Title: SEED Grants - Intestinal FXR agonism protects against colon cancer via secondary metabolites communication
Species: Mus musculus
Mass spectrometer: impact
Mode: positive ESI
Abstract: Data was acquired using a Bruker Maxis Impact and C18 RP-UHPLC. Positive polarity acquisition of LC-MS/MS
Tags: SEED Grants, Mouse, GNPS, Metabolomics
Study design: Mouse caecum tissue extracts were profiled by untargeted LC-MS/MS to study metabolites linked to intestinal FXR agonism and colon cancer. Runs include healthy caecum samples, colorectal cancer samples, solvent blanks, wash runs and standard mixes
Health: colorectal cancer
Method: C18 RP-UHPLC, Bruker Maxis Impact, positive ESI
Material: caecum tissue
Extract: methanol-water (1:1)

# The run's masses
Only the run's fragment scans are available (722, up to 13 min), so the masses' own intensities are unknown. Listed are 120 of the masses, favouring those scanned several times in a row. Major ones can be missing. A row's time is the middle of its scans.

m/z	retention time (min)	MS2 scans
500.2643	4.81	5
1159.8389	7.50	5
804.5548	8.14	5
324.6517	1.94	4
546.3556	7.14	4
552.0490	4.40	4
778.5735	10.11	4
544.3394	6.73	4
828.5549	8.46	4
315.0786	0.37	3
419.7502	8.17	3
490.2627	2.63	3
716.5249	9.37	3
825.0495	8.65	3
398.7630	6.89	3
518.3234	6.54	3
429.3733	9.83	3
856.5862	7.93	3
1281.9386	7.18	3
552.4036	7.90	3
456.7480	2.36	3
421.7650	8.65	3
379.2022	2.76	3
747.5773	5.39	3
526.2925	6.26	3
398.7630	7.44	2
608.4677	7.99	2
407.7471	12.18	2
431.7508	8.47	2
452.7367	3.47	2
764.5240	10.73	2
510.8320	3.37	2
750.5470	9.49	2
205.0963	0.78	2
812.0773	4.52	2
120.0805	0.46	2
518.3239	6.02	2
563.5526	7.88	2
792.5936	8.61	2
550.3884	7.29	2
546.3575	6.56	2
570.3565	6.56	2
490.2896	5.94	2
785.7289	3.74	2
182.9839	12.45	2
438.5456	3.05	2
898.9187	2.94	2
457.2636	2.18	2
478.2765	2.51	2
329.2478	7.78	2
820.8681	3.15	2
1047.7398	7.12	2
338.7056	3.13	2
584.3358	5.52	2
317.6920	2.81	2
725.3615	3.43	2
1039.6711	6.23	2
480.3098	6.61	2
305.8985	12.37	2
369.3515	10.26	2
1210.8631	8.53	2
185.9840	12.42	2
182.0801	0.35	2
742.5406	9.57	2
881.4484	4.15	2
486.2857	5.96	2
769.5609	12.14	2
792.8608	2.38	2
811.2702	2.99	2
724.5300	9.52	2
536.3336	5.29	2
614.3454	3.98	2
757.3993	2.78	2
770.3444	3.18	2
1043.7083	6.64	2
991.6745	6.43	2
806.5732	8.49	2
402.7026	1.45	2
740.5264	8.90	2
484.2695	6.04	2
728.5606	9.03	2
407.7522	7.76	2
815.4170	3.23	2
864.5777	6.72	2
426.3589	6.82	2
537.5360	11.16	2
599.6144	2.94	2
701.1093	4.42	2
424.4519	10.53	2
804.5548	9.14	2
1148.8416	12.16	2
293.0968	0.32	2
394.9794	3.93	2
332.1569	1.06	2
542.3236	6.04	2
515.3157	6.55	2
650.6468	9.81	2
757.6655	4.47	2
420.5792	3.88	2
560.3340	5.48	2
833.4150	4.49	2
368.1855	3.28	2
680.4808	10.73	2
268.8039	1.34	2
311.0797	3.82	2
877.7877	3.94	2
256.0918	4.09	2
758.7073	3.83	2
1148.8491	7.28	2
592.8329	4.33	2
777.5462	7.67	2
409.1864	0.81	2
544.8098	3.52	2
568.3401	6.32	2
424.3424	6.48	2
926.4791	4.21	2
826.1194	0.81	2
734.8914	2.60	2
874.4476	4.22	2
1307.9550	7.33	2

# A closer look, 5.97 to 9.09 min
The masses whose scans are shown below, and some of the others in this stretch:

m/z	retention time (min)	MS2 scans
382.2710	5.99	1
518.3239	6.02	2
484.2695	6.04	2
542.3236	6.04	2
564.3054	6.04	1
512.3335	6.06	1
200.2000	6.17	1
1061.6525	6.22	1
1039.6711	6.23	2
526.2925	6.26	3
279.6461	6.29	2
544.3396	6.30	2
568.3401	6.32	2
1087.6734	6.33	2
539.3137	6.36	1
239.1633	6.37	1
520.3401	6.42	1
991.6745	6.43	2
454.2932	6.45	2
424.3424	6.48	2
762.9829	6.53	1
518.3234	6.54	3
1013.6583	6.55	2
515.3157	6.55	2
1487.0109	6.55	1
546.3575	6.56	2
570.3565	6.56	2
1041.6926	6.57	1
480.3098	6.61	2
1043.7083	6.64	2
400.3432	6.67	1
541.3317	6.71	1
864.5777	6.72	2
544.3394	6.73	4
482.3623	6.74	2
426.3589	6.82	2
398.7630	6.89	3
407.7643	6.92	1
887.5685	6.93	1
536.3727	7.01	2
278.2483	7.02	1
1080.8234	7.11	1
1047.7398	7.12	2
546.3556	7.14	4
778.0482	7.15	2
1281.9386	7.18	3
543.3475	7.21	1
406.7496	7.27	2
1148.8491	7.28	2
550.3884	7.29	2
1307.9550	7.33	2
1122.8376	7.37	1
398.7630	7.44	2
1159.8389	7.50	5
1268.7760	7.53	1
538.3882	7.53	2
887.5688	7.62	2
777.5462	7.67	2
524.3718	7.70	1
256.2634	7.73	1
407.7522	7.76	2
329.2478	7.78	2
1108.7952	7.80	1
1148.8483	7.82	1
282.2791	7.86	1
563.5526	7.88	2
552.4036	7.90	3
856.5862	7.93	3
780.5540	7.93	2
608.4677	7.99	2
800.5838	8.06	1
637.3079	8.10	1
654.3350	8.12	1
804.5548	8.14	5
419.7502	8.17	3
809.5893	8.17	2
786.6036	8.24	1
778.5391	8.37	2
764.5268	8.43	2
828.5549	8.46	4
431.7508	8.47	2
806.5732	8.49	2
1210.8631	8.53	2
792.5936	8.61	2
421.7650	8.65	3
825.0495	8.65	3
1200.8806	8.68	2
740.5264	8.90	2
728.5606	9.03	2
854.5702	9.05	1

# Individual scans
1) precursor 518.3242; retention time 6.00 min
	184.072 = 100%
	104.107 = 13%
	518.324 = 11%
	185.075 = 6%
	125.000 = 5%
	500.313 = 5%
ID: [M+H]+ of LPC 18:3, C26H48NO7P (rule-based lipid annotation). The chain is known only by its carbons and double bonds.
Peak assignments:
- 104.107: C5H14NO+
- 125.000: C2H6O4P+
- 184.072: C5H15NO4P+
- 500.313: C26H47NO6P+ loss of H2O
- 518.324: C26H49NO7P+ (precursor)

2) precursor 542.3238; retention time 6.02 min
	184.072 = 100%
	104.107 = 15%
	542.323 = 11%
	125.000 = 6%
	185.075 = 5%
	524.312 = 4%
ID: LPC 20:5, C28H48NO7P, [M+H]+; lysophosphatidylcholine by its class-specific fragments. The chain is known only by its carbons and double bonds.
Peak assignments:
- 104.107: C5H14NO+
- 125.000: C2H6O4P+
- 184.072: C5H15NO4P+
- 542.323: C28H49NO7P+ (precursor)

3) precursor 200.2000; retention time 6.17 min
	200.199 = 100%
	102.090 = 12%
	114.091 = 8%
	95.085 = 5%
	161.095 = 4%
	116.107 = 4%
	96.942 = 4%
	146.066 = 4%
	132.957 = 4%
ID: C12H26NO+; most likely C12H25NO as [M+H]+. No structure assigned.
Peak assignments:
- 95.085: C7H11+
- 102.090: C5H12NO+ loss of C7H14
- 114.091: C6H12NO+ loss of C6H14
- 116.107: C6H14NO+ loss of C6H12
- 200.199: C12H26NO+ (precursor)

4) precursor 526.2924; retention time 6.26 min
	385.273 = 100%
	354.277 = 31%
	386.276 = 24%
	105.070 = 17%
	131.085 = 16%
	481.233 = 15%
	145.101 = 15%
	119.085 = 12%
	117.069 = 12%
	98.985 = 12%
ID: Composition C27H45NO7P+; not identified further. Likely class: Glycerophospholipids.
Peak assignments:
- 98.985: H4O4P+
- 105.070: C8H9+
- 117.069: C9H9+
- 119.085: C9H11+
- 131.085: C10H11+
- 145.101: C11H13+
- 385.273: C25H37O3+
- 481.233: C25H38O7P+ loss of C2H7N

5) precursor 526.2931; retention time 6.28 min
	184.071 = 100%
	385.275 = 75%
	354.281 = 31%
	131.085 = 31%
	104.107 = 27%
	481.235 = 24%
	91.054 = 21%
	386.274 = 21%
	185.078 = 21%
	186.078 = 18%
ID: Composition C27H45NO7P+; not identified further. Likely class: Glycerophospholipids.
Peak assignments:
- 91.054: C7H7+
- 104.107: C5H14NO+
- 131.085: C10H11+
- 184.071: C5H15NO4P+
- 385.275: C25H37O3+
- 481.235: C25H38O7P+ loss of C2H7N

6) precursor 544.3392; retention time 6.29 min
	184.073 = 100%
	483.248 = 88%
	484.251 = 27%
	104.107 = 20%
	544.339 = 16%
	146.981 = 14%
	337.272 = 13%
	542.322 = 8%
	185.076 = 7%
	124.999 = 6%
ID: Composition C28H51NO7P+; not identified further. Likely class: Glycerophospholipids.
Peak assignments:
- 104.107: C5H14NO+
- 124.999: C2H6O4P+
- 184.073: C5H15NO4P+
- 337.272: C21H37O3+
- 544.339: C28H51NO7P+ (precursor)

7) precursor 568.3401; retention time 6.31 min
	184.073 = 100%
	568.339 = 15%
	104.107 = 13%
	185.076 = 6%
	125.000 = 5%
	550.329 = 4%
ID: Level 3: LPC 22:6 | C30H50NO7P | [M+H]+.
Peak assignments:
- 104.107: C5H14NO+
- 125.000: C2H6O4P+
- 184.073: C5H15NO4P+
- 550.329: C30H49NO6P+ loss of H2O
- 568.339: C30H51NO7P+ (precursor)

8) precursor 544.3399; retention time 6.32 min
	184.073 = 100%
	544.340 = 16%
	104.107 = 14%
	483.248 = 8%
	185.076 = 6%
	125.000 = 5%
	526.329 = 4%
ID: [M+H]+ of LPC 20:4, C28H50NO7P (rule-based lipid annotation). The chain is known only by its carbons and double bonds.
Peak assignments:
- 104.107: C5H14NO+
- 125.000: C2H6O4P+
- 184.073: C5H15NO4P+
- 526.329: C28H49NO6P+ loss of H2O
- 544.340: C28H51NO7P+ (precursor)

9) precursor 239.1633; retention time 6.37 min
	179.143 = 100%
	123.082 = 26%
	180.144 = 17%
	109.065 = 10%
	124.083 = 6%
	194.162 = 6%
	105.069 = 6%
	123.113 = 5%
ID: C14H23O3+; most likely C14H22O3 as [M+H]+. No structure assigned.
Peak assignments:
- 105.069: C8H9+
- 109.065: C7H9O+
- 123.082: C8H11O+
- 179.143: C12H19O+ loss of C2H4O2
Candidates for C14H22O3 [M+H]+, with the chance of each:
- 3,4-Dimethyl-5-pentyl-2-furanpropanoic acid, CCCCCc1oc(CCC(=O)O)c(C)c1C 0.25
- something else 0.75

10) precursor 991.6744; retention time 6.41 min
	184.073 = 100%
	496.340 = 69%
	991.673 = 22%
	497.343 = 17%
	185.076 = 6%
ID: Composition C48H101N2O14P2+; not identified further. Likely class: Glycerophospholipids.
Peak assignments:
- 184.073: C5H15NO4P+
- 991.673: C48H101N2O14P2+ (precursor)

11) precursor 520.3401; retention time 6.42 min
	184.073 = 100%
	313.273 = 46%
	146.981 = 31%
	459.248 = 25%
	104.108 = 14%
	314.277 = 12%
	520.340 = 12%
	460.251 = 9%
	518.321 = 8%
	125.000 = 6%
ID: Composition C26H51NO7P+; not identified further. Likely class: Glycerophospholipids.
Peak assignments:
- 104.108: C5H14NO+
- 125.000: C2H6O4P+
- 184.073: C5H15NO4P+
- 313.273: C19H37O3+
- 520.340: C26H51NO7P+ (precursor)

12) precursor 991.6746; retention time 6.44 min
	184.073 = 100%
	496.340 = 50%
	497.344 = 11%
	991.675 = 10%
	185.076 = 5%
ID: Composition C48H101N2O14P2+; not identified further. Likely class: Glycerophospholipids.
Peak assignments:
- 184.073: C5H15NO4P+
- 991.675: C48H101N2O14P2+ (precursor)

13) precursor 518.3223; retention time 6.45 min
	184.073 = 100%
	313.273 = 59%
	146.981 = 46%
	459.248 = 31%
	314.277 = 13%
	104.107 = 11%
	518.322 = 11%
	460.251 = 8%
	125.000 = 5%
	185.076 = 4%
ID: Composition C24H50NNaO7P+; not identified further. Likely class: Glycerophospholipids.
Peak assignments:
- 104.107: C5H14NO+
- 146.981: C2H5NaO4P+
- 313.273: C19H37O3+
- 459.248: C21H41NaO7P+ loss of C3H9N
- 518.322: C24H50NNaO7P+ (precursor)

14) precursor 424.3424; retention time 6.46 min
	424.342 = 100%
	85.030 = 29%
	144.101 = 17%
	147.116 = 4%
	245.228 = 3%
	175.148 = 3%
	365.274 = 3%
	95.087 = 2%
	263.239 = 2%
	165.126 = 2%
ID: [M+H]+ of CAR 18:2, C25H45NO4 (rule-based lipid annotation). The chain is known only by its carbons and double bonds.
Peak assignments:
- 85.030: C4H5O2+
- 95.087: C7H11+
- 144.101: C7H14NO2+
- 147.116: C11H15+
- 165.126: C11H17O+
- 175.148: C13H19+
- 245.228: C18H29+
- 263.239: C18H31O+
- 424.342: C25H46NO4+ (precursor)

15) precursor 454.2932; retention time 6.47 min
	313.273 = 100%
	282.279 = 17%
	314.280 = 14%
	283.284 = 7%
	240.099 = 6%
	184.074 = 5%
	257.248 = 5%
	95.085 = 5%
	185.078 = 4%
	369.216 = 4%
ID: Composition C21H45NO7P+; not identified further. Likely class: Glycerophospholipids.
Peak assignments:
- 95.085: C7H11+
- 257.248: C16H33O2+
- 282.279: C18H36NO+
- 313.273: C19H37O3+

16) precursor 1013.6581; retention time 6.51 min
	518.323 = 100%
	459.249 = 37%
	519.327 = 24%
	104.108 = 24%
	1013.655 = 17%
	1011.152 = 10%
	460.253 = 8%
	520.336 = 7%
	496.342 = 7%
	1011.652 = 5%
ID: Composition C48H100N2NaO14P2+; not identified further. Likely class: Glycerophospholipids.
Peak assignments:
- 104.108: C5H14NO+

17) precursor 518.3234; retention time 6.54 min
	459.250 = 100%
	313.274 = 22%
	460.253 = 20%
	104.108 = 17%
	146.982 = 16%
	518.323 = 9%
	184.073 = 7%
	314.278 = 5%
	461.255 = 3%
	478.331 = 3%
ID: C24H50NO7P, [M+Na]+: LPC 16:0 or an isomer (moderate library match). The spectrum gives chain length, not branching or attachment site. Compound class: lysophosphatidylcholine.
Peak assignments:
- 104.108: C5H14NO+
- 146.982: C2H5NaO4P+
- 313.274: C19H37O3+
- 459.250: C21H41NaO7P+ loss of C3H9N
- 518.323: C24H50NNaO7P+ (precursor)

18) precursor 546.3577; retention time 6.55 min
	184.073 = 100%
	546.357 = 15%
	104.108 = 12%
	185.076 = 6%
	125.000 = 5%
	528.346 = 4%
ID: LPC 20:3, C28H52NO7P, [M+H]+; lysophosphatidylcholine by its class-specific fragments. Double-bond position and branching are not determined.
Peak assignments:
- 104.108: C5H14NO+
- 125.000: C2H6O4P+
- 184.073: C5H15NO4P+
- 528.346: C28H51NO6P+ loss of H2O
- 546.357: C28H53NO7P+ (precursor)

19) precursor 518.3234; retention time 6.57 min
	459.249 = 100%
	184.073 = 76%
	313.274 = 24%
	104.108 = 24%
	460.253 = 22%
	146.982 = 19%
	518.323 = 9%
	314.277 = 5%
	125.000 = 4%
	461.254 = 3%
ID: Composition C24H50NNaO7P+; not identified further. Likely class: Glycerophospholipids.
Peak assignments:
- 104.108: C5H14NO+
- 146.982: C2H5NaO4P+
- 313.274: C19H37O3+
- 459.249: C21H41NaO7P+ loss of C3H9N
- 518.323: C24H50NNaO7P+ (precursor)

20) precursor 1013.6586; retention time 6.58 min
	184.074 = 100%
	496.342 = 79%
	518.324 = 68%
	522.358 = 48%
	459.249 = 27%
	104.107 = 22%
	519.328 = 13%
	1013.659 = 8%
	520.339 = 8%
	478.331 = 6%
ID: Elutes with scan 17, and the two masses fit one molecule, C24H50NO7P, as [M+Na]+ there and [2M+Na]+ here. So this ion is probably C48H100N2NaO14P2+.
Peak assignments:
- 104.107: C5H14NO+
- 1013.659: C48H100N2NaO14P2+ (precursor)

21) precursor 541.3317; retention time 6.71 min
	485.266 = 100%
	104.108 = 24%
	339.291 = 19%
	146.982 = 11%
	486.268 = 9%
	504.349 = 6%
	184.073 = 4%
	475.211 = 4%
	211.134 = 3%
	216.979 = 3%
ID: Mass differences fit C4H8 to 485.266. Fragments with one fitting formula: 104.108 C5H14NO+. Often a marker: 104.108 (choline); isomers are possible.

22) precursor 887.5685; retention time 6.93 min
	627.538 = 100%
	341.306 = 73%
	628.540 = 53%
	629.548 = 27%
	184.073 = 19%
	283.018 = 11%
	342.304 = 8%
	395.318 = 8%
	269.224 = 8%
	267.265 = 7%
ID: C47H84O13P+; most likely C47H83O13P as [M+H]+. No structure assigned. Likely class: Glycerophospholipids.
Peak assignments:
- 269.224: C20H29+
- 283.018: C15H8O4P+
- 341.306: C21H41O3+
- 395.318: C24H43O4+
- 627.538: C41H71O4+

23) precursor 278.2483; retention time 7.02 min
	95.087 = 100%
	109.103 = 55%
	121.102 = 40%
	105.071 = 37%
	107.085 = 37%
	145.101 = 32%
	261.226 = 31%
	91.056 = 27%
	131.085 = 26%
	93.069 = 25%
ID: Composition C18H32NO+; not identified further.
Peak assignments:
- 91.056: C7H7+
- 93.069: C7H9+
- 95.087: C7H11+
- 105.071: C8H9+
- 107.085: C8H11+
- 109.103: C8H13+
- 121.102: C9H13+
- 131.085: C10H11+
- 145.101: C11H13+

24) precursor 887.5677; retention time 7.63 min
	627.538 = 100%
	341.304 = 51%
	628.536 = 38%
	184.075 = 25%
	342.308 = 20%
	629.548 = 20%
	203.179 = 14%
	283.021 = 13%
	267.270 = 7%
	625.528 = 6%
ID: C47H84O13P+; most likely C47H83O13P as [M+H]+. No structure assigned. Likely class: Glycerophospholipids.
Peak assignments:
- 203.179: C15H23+
- 267.270: C18H35O+
- 341.304: C21H41O3+
- 627.538: C41H71O4+

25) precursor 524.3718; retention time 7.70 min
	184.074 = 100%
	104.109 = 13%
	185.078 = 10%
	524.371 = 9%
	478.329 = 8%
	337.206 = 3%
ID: Composition C26H55NO7P+; not identified further.
Peak assignments:
- 478.329: C24H49NO6P+ loss of C2H6O
- 524.371: C26H55NO7P+ (precursor)

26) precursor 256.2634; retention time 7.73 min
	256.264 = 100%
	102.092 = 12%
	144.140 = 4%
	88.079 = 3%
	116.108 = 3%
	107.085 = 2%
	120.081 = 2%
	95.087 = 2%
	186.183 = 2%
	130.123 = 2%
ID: C16H34NO+; most likely C16H33NO as [M+H]+. No structure assigned. Likely class: Fatty Acyls.
Peak assignments:
- 95.087: C7H11+
- 102.092: C5H12NO+
- 107.085: C8H11+
- 116.108: C6H14NO+
- 130.123: C7H16NO+
- 144.140: C8H18NO+
- 186.183: C11H24NO+ loss of C5H10
- 256.264: C16H34NO+ (precursor)
Candidates for C16H33NO [M+H]+, with the chance of each:
- amylamine-C11:0, CCCCCCCCCCC(=O)NCCCCC 0.06
- something else 0.94

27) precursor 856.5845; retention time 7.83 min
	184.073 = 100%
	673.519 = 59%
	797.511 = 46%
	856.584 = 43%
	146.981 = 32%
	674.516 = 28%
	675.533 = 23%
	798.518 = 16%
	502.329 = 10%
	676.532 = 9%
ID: Composition C48H84NNaO8P+; not identified further. Likely class: Glycerophospholipids.
Peak assignments:
- 146.981: C2H5NaO4P+
- 797.511: C45H75NaO8P+ loss of C3H9N
- 856.584: C48H84NNaO8P+ (precursor)

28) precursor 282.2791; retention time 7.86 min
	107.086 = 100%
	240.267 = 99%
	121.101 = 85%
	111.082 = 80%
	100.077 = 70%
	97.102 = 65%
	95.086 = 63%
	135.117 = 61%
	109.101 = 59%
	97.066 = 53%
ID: Composition C18H36NO+; not identified further.
Peak assignments:
- 95.086: C7H11+
- 97.066: C6H9O+
- 97.102: C7H13+
- 100.077: C5H10NO+
- 107.086: C8H11+
- 109.101: C8H13+
- 111.082: C7H11O+
- 121.101: C9H13+
- 135.117: C10H15+
- 240.267: C16H34N+ loss of C2H2O

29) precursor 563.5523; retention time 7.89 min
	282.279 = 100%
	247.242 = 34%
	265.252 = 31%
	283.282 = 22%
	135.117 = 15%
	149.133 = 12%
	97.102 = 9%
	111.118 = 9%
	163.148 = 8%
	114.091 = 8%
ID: Composition C36H71N2O2+; not identified further. This scan alone may not settle the call.
Peak assignments:
- 97.102: C7H13+
- 111.118: C8H15+
- 114.091: C6H12NO+
- 135.117: C10H15+
- 149.133: C11H17+
- 163.148: C12H19+
- 247.242: C18H31+
- 265.252: C18H33O+
- 282.279: C18H36NO+

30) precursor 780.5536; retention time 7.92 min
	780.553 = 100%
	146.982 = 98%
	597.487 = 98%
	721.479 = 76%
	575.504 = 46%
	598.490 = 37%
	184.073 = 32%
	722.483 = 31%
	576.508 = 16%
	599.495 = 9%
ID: C42H80NNaO8P+; most likely C42H80NO8P as [M+Na]+. No structure assigned. Likely class: Glycerophospholipids.
Peak assignments:
- 146.982: C2H5NaO4P+
- 721.479: C39H71NaO8P+ loss of C3H9N
- 780.553: C42H80NNaO8P+ (precursor)

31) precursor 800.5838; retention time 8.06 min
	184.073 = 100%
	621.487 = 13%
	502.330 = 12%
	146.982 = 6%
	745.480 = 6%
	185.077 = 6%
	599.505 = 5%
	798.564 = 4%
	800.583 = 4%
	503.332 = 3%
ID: Tentative composition C44H83NO9P+. This scan alone may not settle the call.
Peak assignments:
- 184.073: C5H15NO4P+
- 502.330: C26H49NO6P+
- 599.505: C39H67O4+
- 800.583: C44H83NO9P+ (precursor)

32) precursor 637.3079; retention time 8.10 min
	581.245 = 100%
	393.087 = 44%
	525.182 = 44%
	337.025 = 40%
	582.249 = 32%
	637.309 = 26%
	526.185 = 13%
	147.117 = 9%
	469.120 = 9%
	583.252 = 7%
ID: Tentative composition C33H51O8P2+.
Peak assignments:
- 147.117: C11H15+
- 393.087: C15H23O8P2+
- 469.120: C21H27O8P2+
- 525.182: C25H35O8P2+
- 581.245: C29H43O8P2+ loss of C4H8
- 637.309: C33H51O8P2+ (precursor)

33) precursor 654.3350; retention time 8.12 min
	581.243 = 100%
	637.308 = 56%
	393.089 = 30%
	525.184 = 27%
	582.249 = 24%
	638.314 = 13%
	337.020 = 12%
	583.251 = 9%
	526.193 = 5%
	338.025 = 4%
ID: Ranked ion formulas (unconfirmed): C35H48N3O9+, score 0.11. Mass differences fit NH3 to 637.308.

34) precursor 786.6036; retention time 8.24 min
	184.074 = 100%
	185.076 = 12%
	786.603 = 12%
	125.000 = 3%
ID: [M+H]+ of PC 36:2, C44H84NO8P (rule-based lipid annotation). Sum composition; the individual chains are not resolved.

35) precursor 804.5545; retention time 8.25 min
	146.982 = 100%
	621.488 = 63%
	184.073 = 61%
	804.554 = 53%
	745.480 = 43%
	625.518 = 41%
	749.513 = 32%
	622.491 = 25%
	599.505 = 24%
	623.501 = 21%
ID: C44H80NNaO8P+; most likely C44H80NO8P as [M+Na]+. No structure assigned. Likely class: Glycerophospholipids.
Peak assignments:
- 146.982: C2H5NaO4P+
- 745.480: C41H71NaO8P+ loss of C3H9N
- 804.554: C44H80NNaO8P+ (precursor)

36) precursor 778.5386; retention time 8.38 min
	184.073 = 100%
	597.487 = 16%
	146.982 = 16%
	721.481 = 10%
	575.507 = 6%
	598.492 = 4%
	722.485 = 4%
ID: C44H77NO8P+; most likely C44H76NO8P as [M+H]+. No structure assigned. Likely class: Glycerophospholipids.
Peak assignments:
- 184.073: C5H15NO4P+
- 575.507: C37H67O4+
- 721.481: C41H70O8P+ loss of C3H7N

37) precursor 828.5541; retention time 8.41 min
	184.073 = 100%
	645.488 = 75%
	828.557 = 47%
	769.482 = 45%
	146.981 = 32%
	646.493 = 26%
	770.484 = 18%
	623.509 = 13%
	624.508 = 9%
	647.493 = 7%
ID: Tentative composition C46H80NNaO8P+. Likely class: Glycerophospholipids.
Peak assignments:
- 146.981: C2H5NaO4P+
- 769.482: C43H71NaO8P+ loss of C3H9N
- 828.557: C46H80NNaO8P+ (precursor)

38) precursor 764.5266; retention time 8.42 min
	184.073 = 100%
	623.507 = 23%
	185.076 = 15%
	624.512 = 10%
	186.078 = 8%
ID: Composition C43H75NO8P+; not identified further. Likely class: Glycerophospholipids.
Peak assignments:
- 184.073: C5H15NO4P+
- 623.507: C41H67O4+

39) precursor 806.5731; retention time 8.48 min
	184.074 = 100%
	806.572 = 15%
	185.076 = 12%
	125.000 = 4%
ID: [M+H]+ of PC 38:6, C46H80NO8P (rule-based lipid annotation). Only the total of carbons and double bonds is known.

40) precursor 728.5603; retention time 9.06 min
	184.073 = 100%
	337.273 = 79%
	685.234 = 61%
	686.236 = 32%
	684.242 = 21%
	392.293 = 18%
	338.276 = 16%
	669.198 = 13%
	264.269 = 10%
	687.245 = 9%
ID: Tentative composition C41H79NO7P+. Likely class: Glycerophospholipids.
Peak assignments:
- 184.073: C5H15NO4P+
- 264.269: C18H34N+
- 337.273: C21H37O3+

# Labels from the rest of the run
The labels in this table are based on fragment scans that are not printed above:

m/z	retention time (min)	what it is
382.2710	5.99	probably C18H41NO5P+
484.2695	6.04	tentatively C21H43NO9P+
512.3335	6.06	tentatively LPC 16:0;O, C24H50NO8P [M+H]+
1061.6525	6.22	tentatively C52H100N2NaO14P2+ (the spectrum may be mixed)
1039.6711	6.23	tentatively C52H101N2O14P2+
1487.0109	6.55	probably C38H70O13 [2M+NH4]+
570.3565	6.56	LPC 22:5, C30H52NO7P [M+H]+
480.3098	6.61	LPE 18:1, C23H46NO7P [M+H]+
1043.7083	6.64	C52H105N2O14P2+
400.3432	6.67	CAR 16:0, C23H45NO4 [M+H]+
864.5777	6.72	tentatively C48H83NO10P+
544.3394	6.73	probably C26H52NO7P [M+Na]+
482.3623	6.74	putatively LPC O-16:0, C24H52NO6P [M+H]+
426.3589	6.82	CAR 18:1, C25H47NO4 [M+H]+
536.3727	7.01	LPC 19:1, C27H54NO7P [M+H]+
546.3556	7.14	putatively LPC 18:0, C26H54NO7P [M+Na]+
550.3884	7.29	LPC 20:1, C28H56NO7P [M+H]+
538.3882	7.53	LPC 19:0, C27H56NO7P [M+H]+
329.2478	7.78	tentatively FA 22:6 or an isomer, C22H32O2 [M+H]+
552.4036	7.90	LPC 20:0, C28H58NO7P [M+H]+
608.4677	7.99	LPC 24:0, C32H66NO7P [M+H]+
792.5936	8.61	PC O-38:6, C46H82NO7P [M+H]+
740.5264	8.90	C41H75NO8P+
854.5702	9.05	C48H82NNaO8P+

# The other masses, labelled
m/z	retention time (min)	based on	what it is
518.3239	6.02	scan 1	LPC 18:3, C26H48NO7P [M+H]+
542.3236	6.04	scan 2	LPC 20:5, C28H48NO7P [M+H]+
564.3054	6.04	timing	probably [M+Na]+ of the molecule that gives 542.3236 (LPC 20:5)
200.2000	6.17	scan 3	probably C12H25NO [M+H]+
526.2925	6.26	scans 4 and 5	C27H45NO7P+
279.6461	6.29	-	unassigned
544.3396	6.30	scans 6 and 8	LPC 20:4, C28H50NO7P [M+H]+
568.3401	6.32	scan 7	LPC 22:6, C30H50NO7P [M+H]+
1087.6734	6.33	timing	probably [2M+H]+ of the molecule that gives 544.3396 (LPC 20:4)
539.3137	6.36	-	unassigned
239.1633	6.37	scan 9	probably C14H22O3 [M+H]+
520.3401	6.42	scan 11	C26H51NO7P+
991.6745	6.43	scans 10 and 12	C48H101N2O14P2+
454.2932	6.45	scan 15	C21H45NO7P+
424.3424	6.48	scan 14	CAR 18:2, C25H45NO4 [M+H]+
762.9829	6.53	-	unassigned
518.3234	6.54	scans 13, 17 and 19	tentatively LPC 16:0 or an isomer, C24H50NO7P [M+Na]+
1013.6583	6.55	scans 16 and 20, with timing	probably [2M+Na]+ of the molecule that gives 518.3234 (tentatively LPC 16:0 or an isomer)
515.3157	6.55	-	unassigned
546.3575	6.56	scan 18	LPC 20:3, C28H52NO7P [M+H]+
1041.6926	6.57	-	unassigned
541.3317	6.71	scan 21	unassigned
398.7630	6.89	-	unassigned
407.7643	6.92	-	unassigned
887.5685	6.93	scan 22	probably C47H83O13P [M+H]+
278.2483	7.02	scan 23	C18H32NO+
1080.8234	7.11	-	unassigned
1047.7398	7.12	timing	probably [2M+H]+ of the molecule that gives 546.3556 (putatively LPC 18:0)
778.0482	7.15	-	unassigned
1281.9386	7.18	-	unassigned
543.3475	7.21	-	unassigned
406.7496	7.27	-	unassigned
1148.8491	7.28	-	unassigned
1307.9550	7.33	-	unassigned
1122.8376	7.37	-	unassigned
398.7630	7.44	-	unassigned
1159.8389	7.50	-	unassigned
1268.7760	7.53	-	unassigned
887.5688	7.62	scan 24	probably C47H83O13P [M+H]+
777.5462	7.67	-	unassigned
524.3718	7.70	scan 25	C26H55NO7P+
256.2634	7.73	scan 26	probably C16H33NO [M+H]+
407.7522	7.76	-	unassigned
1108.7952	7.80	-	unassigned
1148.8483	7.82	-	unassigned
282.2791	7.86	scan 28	C18H36NO+
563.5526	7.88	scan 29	probably C36H71N2O2+
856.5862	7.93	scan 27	C48H84NNaO8P+
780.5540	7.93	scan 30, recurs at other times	probably C42H80NO8P [M+Na]+ (perhaps background, or a peak's tail)
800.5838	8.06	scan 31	tentatively C44H83NO9P+
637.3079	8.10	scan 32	tentatively C33H51O8P2+
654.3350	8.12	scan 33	unassigned
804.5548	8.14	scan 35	probably C44H80NO8P [M+Na]+
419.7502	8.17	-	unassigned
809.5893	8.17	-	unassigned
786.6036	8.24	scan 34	PC 36:2, C44H84NO8P [M+H]+
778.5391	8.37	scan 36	probably C44H76NO8P [M+H]+
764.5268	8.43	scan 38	C43H75NO8P+
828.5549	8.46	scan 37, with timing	probably [M+Na]+ of the molecule that gives 806.5732 (PC 38:6)
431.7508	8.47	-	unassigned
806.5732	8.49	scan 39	PC 38:6, C46H80NO8P [M+H]+
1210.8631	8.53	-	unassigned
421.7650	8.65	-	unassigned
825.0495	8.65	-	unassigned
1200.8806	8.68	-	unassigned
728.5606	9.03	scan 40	tentatively C41H79NO7P+

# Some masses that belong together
- At 6.04 min, 2 masses probably come from one molecule, LPC 20:5 (C28H48NO7P): 542.3236 [M+H]+ and 564.3054 [M+Na]+.
- At 6.30 min, 2 masses probably come from one molecule, LPC 20:4 (C28H50NO7P): 544.3396 [M+H]+ and 1087.6734 [2M+H]+.
- At 6.54 min, 2 masses probably come from one molecule, tentatively LPC 16:0 or an isomer (C24H50NO7P): 518.3234 [M+Na]+ and 1013.6583 [2M+Na]+.
- At 7.14 min, 2 masses probably come from one molecule, putatively LPC 18:0 (C26H54NO7P): 546.3556 [M+Na]+ and 1047.7398 [2M+H]+.
- At 8.49 min, 2 masses probably come from one molecule, PC 38:6 (C46H80NO8P): 806.5732 [M+H]+ and 828.5549 [M+Na]+.